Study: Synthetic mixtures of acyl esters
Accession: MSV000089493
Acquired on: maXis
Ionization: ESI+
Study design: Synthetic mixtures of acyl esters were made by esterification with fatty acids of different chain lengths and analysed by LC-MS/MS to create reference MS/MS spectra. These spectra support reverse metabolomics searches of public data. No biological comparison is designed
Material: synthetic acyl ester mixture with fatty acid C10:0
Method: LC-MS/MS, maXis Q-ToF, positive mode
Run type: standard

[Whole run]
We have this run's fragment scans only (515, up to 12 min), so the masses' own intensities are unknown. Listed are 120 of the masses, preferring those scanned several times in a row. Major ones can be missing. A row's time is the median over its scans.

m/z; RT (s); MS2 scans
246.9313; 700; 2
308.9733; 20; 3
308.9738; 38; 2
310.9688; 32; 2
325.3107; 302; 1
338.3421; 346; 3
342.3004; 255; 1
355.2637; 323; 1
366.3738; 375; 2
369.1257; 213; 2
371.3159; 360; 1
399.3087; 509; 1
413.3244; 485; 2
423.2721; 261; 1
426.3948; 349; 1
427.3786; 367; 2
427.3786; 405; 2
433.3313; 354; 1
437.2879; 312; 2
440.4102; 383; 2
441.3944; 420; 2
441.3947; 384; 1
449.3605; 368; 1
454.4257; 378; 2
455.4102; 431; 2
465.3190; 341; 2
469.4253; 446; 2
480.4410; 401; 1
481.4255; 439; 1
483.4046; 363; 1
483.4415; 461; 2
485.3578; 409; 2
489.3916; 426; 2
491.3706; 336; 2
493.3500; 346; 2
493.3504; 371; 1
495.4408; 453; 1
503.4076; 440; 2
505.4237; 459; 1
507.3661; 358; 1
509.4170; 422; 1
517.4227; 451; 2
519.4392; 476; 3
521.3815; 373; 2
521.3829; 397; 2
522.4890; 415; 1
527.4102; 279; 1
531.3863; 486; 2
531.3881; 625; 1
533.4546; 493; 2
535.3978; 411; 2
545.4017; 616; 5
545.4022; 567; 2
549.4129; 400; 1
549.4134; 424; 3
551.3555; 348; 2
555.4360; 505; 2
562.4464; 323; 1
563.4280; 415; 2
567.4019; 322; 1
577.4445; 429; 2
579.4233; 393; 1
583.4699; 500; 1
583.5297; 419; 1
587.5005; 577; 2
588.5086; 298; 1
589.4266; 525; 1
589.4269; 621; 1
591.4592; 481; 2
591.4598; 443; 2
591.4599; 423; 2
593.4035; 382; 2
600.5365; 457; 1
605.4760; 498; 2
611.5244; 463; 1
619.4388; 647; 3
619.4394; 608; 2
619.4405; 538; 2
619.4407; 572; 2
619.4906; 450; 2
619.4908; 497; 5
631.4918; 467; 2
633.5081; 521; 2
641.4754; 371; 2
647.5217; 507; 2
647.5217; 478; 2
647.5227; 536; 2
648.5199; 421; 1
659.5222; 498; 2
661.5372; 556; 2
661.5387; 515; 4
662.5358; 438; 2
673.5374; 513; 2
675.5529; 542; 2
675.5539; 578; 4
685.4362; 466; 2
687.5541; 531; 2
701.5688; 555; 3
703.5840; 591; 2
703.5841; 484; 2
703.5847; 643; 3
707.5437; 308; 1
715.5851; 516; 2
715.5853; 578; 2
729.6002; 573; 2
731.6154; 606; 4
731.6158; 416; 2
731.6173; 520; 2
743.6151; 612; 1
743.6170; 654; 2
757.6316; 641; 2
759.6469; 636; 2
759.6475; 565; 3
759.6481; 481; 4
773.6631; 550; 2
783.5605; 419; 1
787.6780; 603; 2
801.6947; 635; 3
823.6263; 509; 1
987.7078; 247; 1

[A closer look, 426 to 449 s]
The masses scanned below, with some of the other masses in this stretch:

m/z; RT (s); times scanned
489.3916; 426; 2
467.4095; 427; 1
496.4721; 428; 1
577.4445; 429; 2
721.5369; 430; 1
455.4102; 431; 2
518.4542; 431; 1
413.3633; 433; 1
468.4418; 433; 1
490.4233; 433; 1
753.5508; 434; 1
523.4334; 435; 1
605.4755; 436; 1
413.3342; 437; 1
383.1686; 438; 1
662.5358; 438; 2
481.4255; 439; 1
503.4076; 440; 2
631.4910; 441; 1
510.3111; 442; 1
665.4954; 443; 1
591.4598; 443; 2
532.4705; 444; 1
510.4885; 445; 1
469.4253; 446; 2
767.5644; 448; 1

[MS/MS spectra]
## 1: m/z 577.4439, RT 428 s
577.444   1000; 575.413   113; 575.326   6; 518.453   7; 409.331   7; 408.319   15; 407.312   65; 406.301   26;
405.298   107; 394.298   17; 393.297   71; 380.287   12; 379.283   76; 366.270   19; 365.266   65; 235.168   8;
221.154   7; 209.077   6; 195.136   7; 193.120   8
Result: Best ion formula, uncertain: C33H62NaO6+.
Peak assignments: 577.444 precursor; 409.331 C25H45O4+ (loss of C8H17NaO2); 407.312 C23H44NaO4+ (loss of C10H18O2); 405.298 C23H42NaO4+ (loss of C10H20O2); 393.297 C22H42NaO4+ (loss of C11H20O2); 365.266 C20H38NaO4+; 235.168 C15H23O2+; 221.154 C14H21O2+; 195.136 C10H20NaO2+; 193.120 C10H18NaO2+

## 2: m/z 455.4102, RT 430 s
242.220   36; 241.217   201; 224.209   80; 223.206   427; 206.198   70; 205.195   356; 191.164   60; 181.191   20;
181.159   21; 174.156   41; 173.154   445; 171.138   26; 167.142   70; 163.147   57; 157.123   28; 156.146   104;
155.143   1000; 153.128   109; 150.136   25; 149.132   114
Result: C28H55O4+; most likely C28H54O4 as [M+H]+. No structure assigned. Likely class: Fatty Acyls.
Candidates for C28H54O4 [M+H]+, with the chance of each: 0.18 12-decanoyloxyoctadecanoic acid, CCCCCCCCCC(=O)OC(CCCCCC)CCCCCCCCCCC(=O)O; 0.05 CCCCCCCCCCCCCCCC(CC(=O)O)OC(=O)CCCCCCCCC (in silico); 0.04 FAHFA 28:0, CCCCCCCCCC(=O)OC(CCCCCCCCC)CCCCCCCC(=O)O; 0.73 not listed
Peak assignments: 241.217 C15H29O2+; 223.206 C15H27O+; 205.195 C15H25+; 191.164 C10H23O3+; 173.154 C10H21O2+; 167.142 C11H19O+; 163.147 C12H19+; 155.143 C10H19O+; 153.128 C10H17O+; 149.132 C11H17+

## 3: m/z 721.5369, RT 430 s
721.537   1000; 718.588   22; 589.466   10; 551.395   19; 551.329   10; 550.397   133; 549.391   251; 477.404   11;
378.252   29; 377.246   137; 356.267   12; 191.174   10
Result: Tentative formulas, best first: C41H73N2O8+ 0.31.

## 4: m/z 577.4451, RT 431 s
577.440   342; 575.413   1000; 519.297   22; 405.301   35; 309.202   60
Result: Best ion formula, uncertain: C33H62NaO6+. This scan alone may not settle the call. Some main peaks are unassigned, so the spectrum may be mixed.

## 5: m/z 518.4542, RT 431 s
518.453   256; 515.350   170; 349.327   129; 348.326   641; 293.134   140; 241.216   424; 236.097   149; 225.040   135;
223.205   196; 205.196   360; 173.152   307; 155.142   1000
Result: C31H61NNaO3+; most likely C31H61NO3 as [M+Na]+. No structure assigned. Another ion of the same compound would help confirm this.
Peak assignments: 518.453 precursor; 348.326 C23H42NO+; 241.216 C15H29O2+; 223.205 C15H27O+; 155.142 C10H19O+

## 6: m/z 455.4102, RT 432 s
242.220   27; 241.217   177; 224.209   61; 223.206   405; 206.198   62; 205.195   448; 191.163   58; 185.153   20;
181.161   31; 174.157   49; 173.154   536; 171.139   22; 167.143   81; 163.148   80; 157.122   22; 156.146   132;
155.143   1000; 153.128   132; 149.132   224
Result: C28H55O4+; most likely C28H54O4 as [M+H]+. No structure assigned. Likely class: Fatty Acyls.
Candidates for C28H54O4 [M+H]+, with the chance of each: 0.18 12-decanoyloxyoctadecanoic acid, CCCCCCCCCC(=O)OC(CCCCCC)CCCCCCCCCCC(=O)O; 0.05 CCCCCCCCCCCCCCCC(CC(=O)O)OC(=O)CCCCCCCCC (in silico); 0.04 FAHFA 28:0, CCCCCCCCCC(=O)OC(CCCCCCCCC)CCCCCCCC(=O)O; 0.73 not listed
Peak assignments: 241.217 C15H29O2+; 223.206 C15H27O+; 205.195 C15H25+; 191.163 C10H23O3+; 173.154 C10H21O2+; 167.143 C11H19O+; 163.148 C12H19+; 155.143 C10H19O+; 153.128 C10H17O+; 149.132 C11H17+

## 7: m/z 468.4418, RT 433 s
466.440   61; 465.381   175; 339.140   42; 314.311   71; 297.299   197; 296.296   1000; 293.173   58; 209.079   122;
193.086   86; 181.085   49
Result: Composition C29H58NO3+; not identified further.

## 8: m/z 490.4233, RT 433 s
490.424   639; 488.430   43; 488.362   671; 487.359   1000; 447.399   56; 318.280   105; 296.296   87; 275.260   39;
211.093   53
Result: Composition C29H57NNaO3+; not identified further. Another ion of the same compound would help confirm this. Some main peaks are unassigned, so the spectrum may be mixed.

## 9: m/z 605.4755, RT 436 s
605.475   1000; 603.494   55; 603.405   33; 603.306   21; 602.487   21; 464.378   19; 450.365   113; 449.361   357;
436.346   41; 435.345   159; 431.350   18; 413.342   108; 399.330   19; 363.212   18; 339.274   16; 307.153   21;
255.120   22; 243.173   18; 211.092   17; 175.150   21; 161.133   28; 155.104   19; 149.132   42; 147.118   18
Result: Best ion formula, uncertain: C35H66NaO6+. This scan alone may not settle the call.
Peak assignments: 605.475 precursor; 431.350 C26H48NaO3+ (loss of C9H18O3); 255.120 C11H20NaO5+; 243.173 C15H24NaO+; 155.104 C7H16NaO2+; 149.132 C11H17+; 147.118 C11H15+

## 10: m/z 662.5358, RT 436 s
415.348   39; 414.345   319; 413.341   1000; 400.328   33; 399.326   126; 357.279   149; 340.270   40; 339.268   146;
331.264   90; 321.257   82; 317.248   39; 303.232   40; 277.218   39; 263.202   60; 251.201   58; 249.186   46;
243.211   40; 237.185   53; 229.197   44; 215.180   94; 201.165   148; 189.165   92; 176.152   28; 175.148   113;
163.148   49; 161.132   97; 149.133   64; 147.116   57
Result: Best ion formula, uncertain: C40H72NO6+.
Peak assignments: 413.341 C28H45O2+; 399.326 C27H43O2+; 357.279 C24H37O2+; 339.268 C24H35O+; 331.264 C22H35O2+; 321.257 C24H33+; 251.201 C16H27O2+; 249.186 C16H25O2+; 237.185 C15H25O2+; 215.180 C16H23+; 201.165 C15H21+; 175.148 C13H19+; 163.148 C12H19+; 161.132 C12H17+; 149.133 C11H17+; 147.116 C11H15+

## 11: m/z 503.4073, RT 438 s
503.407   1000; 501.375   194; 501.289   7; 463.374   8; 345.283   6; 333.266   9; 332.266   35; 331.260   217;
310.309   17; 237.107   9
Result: Best ion formula, uncertain: C30H56NaO4+. This scan alone may not settle the call.

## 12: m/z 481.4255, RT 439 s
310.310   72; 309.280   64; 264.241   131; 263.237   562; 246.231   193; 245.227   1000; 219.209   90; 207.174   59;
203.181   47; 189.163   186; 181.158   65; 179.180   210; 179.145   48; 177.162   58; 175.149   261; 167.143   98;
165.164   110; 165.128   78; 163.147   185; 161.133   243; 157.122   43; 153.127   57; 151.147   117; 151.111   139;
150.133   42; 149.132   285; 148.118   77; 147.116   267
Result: [M+H]+ of C30H56O4; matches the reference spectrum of CCCCCCCCCCCC(=O)OC(CC=CCCCCCCCC(=O)O)CCCCCC. Chain isomers are possible.
Peak assignments: 263.237 C18H31O+; 245.227 C18H29+; 207.174 C14H23O+; 189.163 C14H21+; 181.158 C12H21O+; 179.180 C13H23+; 175.149 C13H19+; 167.143 C11H19O+; 165.164 C12H21+; 165.128 C11H17O+; 163.147 C12H19+; 161.133 C12H17+; 153.127 C10H17O+; 151.111 C10H15O+; 149.132 C11H17+; 147.116 C11H15+

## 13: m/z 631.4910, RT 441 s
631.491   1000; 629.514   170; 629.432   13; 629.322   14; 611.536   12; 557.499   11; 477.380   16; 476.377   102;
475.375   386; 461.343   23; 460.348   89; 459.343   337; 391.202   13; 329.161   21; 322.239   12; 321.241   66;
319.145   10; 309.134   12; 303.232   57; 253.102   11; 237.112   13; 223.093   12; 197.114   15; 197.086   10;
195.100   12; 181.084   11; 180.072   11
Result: Best ion formula, uncertain: C37H68NaO6+. Another ion of the same compound would help confirm this.
Peak assignments: 631.491 precursor; 475.375 C28H52NaO4+ (loss of C9H16O2); 459.343 C27H48NaO4+ (loss of C10H20O2); 321.241 C20H33O3+; 303.232 C20H31O2+

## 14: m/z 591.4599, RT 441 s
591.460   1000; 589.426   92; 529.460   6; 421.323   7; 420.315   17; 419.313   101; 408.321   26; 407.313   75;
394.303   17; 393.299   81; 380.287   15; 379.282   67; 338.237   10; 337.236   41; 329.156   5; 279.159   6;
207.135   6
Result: Best ion formula, uncertain: C34H64NaO6+.
Peak assignments: 591.460 precursor; 529.460 C33H62NaO3+ (loss of CH2O3); 419.313 C24H44NaO4+ (loss of C10H20O2); 407.313 C23H44NaO4+ (loss of C11H20O2); 393.299 C24H41O4+; 379.282 C21H40NaO4+; 337.236 C18H34NaO4+; 279.159 C16H23O4+; 207.135 C11H20NaO2+

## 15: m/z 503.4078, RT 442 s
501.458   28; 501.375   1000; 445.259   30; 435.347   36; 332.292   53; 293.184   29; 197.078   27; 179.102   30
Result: Appears at about the same time as scan 12, and the two masses fit one molecule, C30H56O4, as [M+H]+ there and [M+Na]+ here. The ion is then C30H56NaO4+.

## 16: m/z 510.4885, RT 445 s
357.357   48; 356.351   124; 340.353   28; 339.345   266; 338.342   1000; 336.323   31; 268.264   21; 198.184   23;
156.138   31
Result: Composition C32H64NO3+; not identified further.
Peak assignments: 356.351 C22H46NO2+ (loss of C10H18O); 338.342 C22H44NO+ (loss of C10H20O2)

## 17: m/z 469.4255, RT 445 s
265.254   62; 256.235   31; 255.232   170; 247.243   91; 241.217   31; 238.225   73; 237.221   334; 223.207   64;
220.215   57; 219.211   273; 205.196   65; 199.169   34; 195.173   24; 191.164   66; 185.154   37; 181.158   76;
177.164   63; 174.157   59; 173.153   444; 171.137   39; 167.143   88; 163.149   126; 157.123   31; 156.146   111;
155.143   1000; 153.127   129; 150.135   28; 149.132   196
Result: C29H57O4+; most likely C29H56O4 as [M+H]+. No structure assigned. Likely class: Fatty Acyls.
Candidates for C29H56O4 [M+H]+, with the chance of each: 0.09 9-decanoyloxynonadecanoic acid, CCCCCCCCCCC(CCCCCCCC(=O)O)OC(=O)CCCCCCCCC; 0.08 12-hydroxy stearic acid-C10:0, CCCCCCCCCC(=O)OC(CCCCCCC)CCCCCCCCCCC(=O)O; 0.83 not listed
Peak assignments: 255.232 C16H31O2+; 247.243 C18H31+; 237.221 C16H29O+; 219.211 C16H27+; 205.196 C15H25+; 191.164 C10H23O3+; 181.158 C12H21O+; 177.164 C13H21+; 173.153 C10H21O2+; 167.143 C11H19O+; 163.149 C12H19+; 155.143 C10H19O+; 153.127 C10H17O+; 149.132 C11H17+

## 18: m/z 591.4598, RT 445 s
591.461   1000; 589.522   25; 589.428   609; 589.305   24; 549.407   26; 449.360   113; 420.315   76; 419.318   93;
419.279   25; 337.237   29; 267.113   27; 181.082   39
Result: Best ion formula, uncertain: C34H64NaO6+. Another ion of the same compound would help confirm this.

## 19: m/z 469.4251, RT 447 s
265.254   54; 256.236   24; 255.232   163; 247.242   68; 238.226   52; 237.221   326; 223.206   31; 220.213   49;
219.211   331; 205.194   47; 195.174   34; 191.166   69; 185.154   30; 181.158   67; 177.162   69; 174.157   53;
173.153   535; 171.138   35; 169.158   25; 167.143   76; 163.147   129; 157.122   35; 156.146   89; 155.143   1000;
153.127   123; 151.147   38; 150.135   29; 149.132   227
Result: C29H57O4+; most likely C29H56O4 as [M+H]+. No structure assigned. Likely class: Fatty Acyls.
Candidates for C29H56O4 [M+H]+, with the chance of each: 0.09 9-decanoyloxynonadecanoic acid, CCCCCCCCCCC(CCCCCCCC(=O)O)OC(=O)CCCCCCCCC; 0.08 12-hydroxy stearic acid-C10:0, CCCCCCCCCC(=O)OC(CCCCCCC)CCCCCCCCCCC(=O)O; 0.83 not listed
Peak assignments: 255.232 C16H31O2+; 247.242 C18H31+; 237.221 C16H29O+; 219.211 C16H27+; 181.158 C12H21O+; 173.153 C10H21O2+; 167.143 C11H19O+; 163.147 C12H19+; 155.143 C10H19O+; 153.127 C10H17O+; 149.132 C11H17+

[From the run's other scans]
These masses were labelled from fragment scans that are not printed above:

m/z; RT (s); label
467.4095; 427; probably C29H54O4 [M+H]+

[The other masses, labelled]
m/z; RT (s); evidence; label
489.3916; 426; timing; probably [M+Na]+ of the molecule that gives 467.4095 (C29H54O4)
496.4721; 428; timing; probably [M+H]+ of the molecule that gives 518.4542 (C31H61NO3)
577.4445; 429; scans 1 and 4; tentatively C33H62NaO6+
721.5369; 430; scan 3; unknown
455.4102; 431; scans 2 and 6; probably C28H54O4 [M+H]+
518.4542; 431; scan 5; probably C31H61NO3 [M+Na]+
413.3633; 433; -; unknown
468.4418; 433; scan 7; probably C29H58NO3+
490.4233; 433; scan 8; probably C29H57NNaO3+ (the spectrum may be mixed)
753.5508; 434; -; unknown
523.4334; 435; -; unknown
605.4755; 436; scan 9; tentatively C35H66NaO6+
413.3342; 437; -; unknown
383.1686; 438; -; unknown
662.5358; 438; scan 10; tentatively C40H72NO6+
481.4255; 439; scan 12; putatively CCCCCCCCCCCC(=O)OC(CC=CCCCCCCCC(=O)O)CCCCCC or an isomer, C30H56O4 [M+H]+
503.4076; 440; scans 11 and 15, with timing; probably [M+Na]+ of the molecule that gives 481.4255 (putatively CCCCCCCCCCCC(=O)OC(CC=CCCCCCCCC(=O)O)CCCCCC or an isomer)
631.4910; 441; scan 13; tentatively C37H68NaO6+
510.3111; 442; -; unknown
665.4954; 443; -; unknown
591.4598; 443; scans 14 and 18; tentatively C34H64NaO6+
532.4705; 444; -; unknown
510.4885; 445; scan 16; C32H64NO3+
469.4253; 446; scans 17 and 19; probably C29H56O4 [M+H]+
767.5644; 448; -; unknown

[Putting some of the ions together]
- At 427 s, 2 masses probably come from one molecule, C29H54O4: 467.4095 [M+H]+ and 489.3916 [M+Na]+.
- At 431 s, 2 masses probably come from one molecule, C31H61NO3: 518.4542 [M+Na]+ and 496.4721 [M+H]+.
- At 439 s, 2 masses probably come from one molecule, putatively CCCCCCCCCCCC(=O)OC(CC=CCCCCCCCC(=O)O)CCCCCC or an isomer (C30H56O4): 481.4255 [M+H]+ and 503.4076 [M+Na]+.